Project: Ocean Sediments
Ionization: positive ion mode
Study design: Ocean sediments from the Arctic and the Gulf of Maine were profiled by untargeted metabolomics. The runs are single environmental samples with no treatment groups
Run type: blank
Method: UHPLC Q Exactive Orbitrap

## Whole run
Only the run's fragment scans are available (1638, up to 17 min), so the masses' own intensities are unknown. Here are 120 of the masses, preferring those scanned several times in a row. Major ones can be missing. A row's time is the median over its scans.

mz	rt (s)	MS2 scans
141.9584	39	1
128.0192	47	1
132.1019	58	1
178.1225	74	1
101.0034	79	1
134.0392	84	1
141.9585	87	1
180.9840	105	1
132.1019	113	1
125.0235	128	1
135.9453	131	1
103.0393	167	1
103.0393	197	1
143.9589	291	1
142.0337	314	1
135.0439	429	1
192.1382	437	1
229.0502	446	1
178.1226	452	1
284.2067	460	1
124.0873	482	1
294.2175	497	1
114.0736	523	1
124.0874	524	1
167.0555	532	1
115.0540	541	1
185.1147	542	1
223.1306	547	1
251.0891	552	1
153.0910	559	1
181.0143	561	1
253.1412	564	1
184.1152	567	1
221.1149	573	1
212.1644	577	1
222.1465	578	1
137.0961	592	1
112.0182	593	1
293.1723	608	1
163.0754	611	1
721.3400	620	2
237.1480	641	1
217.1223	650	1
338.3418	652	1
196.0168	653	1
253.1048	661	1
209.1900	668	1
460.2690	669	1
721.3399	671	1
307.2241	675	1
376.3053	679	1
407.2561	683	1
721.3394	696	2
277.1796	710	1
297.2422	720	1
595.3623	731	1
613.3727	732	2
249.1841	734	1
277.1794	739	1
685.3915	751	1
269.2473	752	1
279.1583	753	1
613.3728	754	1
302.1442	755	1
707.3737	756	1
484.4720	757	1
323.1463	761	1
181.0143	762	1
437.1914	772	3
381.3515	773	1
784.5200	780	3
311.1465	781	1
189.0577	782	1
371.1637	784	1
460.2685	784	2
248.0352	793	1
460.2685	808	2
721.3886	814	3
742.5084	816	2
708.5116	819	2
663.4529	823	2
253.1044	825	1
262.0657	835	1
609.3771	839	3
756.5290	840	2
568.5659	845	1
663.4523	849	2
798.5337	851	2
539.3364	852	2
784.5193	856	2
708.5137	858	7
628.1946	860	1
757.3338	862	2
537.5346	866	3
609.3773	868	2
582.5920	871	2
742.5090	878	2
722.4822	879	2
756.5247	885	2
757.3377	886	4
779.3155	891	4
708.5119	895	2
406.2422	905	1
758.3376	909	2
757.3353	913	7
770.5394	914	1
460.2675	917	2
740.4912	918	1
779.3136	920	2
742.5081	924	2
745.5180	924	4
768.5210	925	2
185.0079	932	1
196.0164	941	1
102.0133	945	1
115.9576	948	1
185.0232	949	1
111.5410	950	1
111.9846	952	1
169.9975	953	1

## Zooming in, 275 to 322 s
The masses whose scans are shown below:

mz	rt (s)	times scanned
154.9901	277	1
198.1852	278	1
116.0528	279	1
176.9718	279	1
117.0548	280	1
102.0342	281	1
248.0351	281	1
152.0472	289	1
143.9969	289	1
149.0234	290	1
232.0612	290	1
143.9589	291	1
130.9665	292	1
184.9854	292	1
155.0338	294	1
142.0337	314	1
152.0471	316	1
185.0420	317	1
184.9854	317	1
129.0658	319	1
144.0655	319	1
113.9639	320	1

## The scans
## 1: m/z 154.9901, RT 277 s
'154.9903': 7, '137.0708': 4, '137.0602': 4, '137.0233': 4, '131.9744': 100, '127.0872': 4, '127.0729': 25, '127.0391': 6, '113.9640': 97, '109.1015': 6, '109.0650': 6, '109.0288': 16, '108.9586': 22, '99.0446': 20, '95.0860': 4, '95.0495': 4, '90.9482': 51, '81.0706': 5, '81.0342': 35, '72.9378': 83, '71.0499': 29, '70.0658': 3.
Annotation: Reads as inorganic or metal-containing ion.

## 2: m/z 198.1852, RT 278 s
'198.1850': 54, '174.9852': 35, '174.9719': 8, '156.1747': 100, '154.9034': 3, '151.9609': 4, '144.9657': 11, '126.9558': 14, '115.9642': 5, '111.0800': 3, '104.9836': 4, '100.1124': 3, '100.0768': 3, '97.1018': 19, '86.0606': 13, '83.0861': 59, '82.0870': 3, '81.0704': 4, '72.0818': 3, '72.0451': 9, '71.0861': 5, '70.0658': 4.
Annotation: Fragment formulas: 156.1747 C10H22N+, 97.1018 C7H13+, 86.0606 C4H8NO+, 83.0861 C6H11+, 72.0451 C3H6NO+, 71.0861 C5H11+. Ion C12H24NO+, likely [M+H]+ of C12H23NO; structure open.
Candidates for C12H23NO [M+H]+, with the chance of each: N-[(E)-dec-2-enyl]acetamide, CCCCCCCC=CCNC(C)=O (0.14) | other (0.86)

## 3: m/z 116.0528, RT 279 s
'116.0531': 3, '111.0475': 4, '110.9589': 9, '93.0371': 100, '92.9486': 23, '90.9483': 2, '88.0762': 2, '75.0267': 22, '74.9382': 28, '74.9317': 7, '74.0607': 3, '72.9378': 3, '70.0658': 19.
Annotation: Ion formula probably C5H10NS+. The call may need more than this one scan. Much of the strong signal is not assigned to this ion.

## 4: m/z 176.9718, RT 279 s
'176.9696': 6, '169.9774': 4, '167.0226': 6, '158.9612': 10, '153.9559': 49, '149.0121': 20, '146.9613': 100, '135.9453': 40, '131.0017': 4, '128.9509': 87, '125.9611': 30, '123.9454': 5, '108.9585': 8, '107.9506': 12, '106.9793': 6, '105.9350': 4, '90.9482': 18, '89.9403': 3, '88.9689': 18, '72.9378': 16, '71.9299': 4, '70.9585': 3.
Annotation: Reads as inorganic or metal-containing ion.

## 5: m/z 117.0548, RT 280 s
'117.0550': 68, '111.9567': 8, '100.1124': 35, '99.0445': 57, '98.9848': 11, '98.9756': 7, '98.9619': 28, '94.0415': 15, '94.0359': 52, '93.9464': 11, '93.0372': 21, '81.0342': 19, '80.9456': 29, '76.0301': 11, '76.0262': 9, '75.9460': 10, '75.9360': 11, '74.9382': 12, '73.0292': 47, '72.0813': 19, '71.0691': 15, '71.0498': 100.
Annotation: Assigned product ions: 99.0445 C5H7O2+, 73.0292 C3H5O2+, 71.0498 C4H7O+. Ion C5H9O3+, likely [M+H]+ of C5H8O3; structure open.

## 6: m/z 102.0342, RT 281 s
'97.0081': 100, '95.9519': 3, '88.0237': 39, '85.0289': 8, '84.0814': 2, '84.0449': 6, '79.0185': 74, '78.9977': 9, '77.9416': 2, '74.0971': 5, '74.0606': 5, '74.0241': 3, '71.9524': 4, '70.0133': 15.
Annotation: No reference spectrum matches. No formula scored well.

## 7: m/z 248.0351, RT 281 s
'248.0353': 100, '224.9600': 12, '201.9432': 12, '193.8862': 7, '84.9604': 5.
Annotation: Reads as inorganic or metal-containing ion.

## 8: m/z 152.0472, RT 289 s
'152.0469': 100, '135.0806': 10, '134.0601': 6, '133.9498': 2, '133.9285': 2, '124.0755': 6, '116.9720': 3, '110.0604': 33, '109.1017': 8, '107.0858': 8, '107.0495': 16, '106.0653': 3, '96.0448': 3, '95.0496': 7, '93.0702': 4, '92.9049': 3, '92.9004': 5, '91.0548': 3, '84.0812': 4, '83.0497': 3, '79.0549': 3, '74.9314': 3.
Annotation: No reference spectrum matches. No formula scored well. By mass alone: 107.0495 C7H7O+, 96.0448 C5H6NO+, 95.0496 C6H7O+, 91.0548 C7H7+, 84.0812 C5H10N+.

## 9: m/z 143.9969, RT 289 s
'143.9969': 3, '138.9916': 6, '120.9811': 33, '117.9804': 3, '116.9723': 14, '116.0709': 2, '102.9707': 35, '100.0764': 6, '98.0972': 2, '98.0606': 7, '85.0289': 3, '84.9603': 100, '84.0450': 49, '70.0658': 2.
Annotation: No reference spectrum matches. No formula scored well.

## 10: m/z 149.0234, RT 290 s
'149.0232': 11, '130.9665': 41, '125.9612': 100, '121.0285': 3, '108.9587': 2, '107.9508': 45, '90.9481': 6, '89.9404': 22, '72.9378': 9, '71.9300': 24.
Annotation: Reads as inorganic or metal-containing ion.

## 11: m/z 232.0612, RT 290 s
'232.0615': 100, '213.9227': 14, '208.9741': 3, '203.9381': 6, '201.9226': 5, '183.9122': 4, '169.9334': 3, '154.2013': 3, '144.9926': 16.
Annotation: 3[N-Morpholino]propane sulfonic acid, O=S(=O)(O)CCCN1CCOCC1 or a close isomer (C7H15NO4S, [M+Na]+).

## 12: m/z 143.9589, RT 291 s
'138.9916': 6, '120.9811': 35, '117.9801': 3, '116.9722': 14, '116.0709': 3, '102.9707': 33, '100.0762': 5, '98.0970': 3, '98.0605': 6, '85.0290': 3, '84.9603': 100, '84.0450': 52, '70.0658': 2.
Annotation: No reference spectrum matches. No formula scored well.

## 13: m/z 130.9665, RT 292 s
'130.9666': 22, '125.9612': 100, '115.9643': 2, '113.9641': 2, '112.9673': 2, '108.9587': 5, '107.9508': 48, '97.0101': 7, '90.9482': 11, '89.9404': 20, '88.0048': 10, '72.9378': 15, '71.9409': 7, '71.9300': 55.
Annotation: Reads as inorganic or metal-containing ion.

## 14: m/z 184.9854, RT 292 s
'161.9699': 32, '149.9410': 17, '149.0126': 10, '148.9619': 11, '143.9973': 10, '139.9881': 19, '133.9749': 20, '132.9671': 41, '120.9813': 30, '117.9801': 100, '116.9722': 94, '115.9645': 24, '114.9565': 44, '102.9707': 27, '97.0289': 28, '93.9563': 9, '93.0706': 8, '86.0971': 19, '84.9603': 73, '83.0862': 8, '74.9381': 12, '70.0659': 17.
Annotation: Reads as inorganic or metal-containing ion.

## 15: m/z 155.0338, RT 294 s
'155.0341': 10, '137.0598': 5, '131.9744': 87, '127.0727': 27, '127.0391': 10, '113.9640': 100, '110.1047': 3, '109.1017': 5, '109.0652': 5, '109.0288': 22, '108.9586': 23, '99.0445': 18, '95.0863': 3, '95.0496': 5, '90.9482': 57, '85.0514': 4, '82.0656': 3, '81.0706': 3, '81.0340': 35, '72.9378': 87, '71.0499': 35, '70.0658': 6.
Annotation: The ion is C7H7O4+. A better scan would help confirm this. Much of the strong signal is not assigned to this ion.

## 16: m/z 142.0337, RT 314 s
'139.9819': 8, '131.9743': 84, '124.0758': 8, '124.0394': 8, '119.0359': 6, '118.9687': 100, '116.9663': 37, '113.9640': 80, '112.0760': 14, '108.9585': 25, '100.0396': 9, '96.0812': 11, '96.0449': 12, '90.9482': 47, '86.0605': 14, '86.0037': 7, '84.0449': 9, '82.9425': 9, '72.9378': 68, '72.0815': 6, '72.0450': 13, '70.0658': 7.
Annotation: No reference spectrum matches. No formula scored well. By mass alone: 96.0449 C5H6NO+, 84.0449 C4H6NO+, 72.0450 C3H6NO+, 70.0658 C4H8N+.

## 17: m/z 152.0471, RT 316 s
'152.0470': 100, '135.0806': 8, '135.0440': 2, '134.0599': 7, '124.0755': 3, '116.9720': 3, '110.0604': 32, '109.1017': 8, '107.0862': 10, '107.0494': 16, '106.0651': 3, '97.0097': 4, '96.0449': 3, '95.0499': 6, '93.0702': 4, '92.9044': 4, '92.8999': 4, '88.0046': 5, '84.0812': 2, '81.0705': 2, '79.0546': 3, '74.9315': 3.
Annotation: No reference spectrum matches. No formula scored well. By mass alone: 107.0494 C7H7O+, 96.0449 C5H6NO+, 95.0499 C6H7O+, 84.0812 C5H10N+, 79.0546 C6H7+.

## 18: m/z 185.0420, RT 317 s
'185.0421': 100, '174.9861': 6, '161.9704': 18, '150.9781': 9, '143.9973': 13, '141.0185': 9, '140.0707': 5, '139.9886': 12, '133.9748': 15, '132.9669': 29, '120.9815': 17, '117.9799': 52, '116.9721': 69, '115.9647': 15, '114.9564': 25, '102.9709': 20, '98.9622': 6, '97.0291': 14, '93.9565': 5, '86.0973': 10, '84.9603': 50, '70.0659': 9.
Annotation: Reads as inorganic or metal-containing ion.

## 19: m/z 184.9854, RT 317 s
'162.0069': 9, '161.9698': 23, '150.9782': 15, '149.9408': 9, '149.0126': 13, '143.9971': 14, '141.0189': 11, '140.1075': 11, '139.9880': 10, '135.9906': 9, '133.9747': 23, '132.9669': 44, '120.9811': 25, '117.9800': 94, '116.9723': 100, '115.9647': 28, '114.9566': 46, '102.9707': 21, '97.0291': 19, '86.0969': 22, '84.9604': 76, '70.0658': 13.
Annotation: Reads as inorganic or metal-containing ion.

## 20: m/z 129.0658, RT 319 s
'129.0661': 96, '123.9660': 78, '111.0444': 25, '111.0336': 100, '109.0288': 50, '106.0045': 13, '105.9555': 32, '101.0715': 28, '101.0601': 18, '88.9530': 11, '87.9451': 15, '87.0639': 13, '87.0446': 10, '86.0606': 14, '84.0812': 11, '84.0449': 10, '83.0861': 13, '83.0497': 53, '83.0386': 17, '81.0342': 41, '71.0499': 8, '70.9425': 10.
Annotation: Assigned ions: 101.0715 C4H9N2O+, 87.0446 C4H7O2+, 86.0606 C4H8NO+, 84.0449 C4H6NO+, 71.0499 C4H7O+. The ion is C5H9N2O2+.

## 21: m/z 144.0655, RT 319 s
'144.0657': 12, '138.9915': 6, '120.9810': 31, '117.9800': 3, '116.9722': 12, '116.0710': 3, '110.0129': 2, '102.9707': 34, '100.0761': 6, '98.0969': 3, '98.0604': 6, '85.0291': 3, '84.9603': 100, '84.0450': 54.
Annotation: The ion is C6H10NO3+. A better scan would help confirm this. Much of the strong signal is not assigned to this ion.

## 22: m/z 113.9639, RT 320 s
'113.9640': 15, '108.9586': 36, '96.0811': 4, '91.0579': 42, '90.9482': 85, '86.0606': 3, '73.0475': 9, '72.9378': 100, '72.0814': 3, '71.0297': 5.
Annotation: Probably not a sample metabolite as such: iron adduct ion, FeC2H4NO+.

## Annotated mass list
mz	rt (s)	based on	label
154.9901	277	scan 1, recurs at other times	probably an inorganic or metal-containing ion (perhaps background, or a peak's tail)
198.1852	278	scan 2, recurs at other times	probably C12H23NO [M+H]+ (perhaps background, or a peak's tail)
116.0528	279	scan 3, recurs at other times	tentatively C5H10NS+ (the spectrum may be mixed) (perhaps background, or a peak's tail)
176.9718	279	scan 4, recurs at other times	probably an inorganic or metal-containing ion (perhaps background, or a peak's tail)
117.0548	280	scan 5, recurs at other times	probably C5H8O3 [M+H]+ (perhaps background, or a peak's tail)
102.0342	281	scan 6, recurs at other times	no label (perhaps background, or a peak's tail)
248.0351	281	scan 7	probably an inorganic or metal-containing ion
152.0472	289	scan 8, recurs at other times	no label (perhaps background, or a peak's tail)
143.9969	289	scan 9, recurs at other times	no label (perhaps background, or a peak's tail)
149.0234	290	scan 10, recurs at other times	probably an inorganic or metal-containing ion (perhaps background, or a peak's tail)
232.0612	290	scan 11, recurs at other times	likely 3[N-Morpholino]propane sulfonic acid or an isomer, C7H15NO4S [M+Na]+, usually a lab contaminant (perhaps background, or a peak's tail)
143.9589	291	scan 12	no label
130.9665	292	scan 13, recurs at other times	probably an inorganic or metal-containing ion (perhaps background, or a peak's tail)
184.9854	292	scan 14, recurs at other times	probably an inorganic or metal-containing ion (perhaps background, or a peak's tail)
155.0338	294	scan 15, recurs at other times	probably C7H7O4+ (the spectrum may be mixed) (perhaps background, or a peak's tail)
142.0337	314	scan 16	no label
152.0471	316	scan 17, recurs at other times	no label (perhaps background, or a peak's tail)
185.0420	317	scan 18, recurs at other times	probably an inorganic or metal-containing ion (perhaps background, or a peak's tail)
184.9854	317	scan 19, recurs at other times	probably an inorganic or metal-containing ion (perhaps background, or a peak's tail)
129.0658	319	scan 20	probably C5H9N2O2+
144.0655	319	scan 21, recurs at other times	probably C6H10NO3+ (the spectrum may be mixed) (perhaps background, or a peak's tail)
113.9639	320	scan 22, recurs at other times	probably an iron adduct ion (perhaps background, or a peak's tail)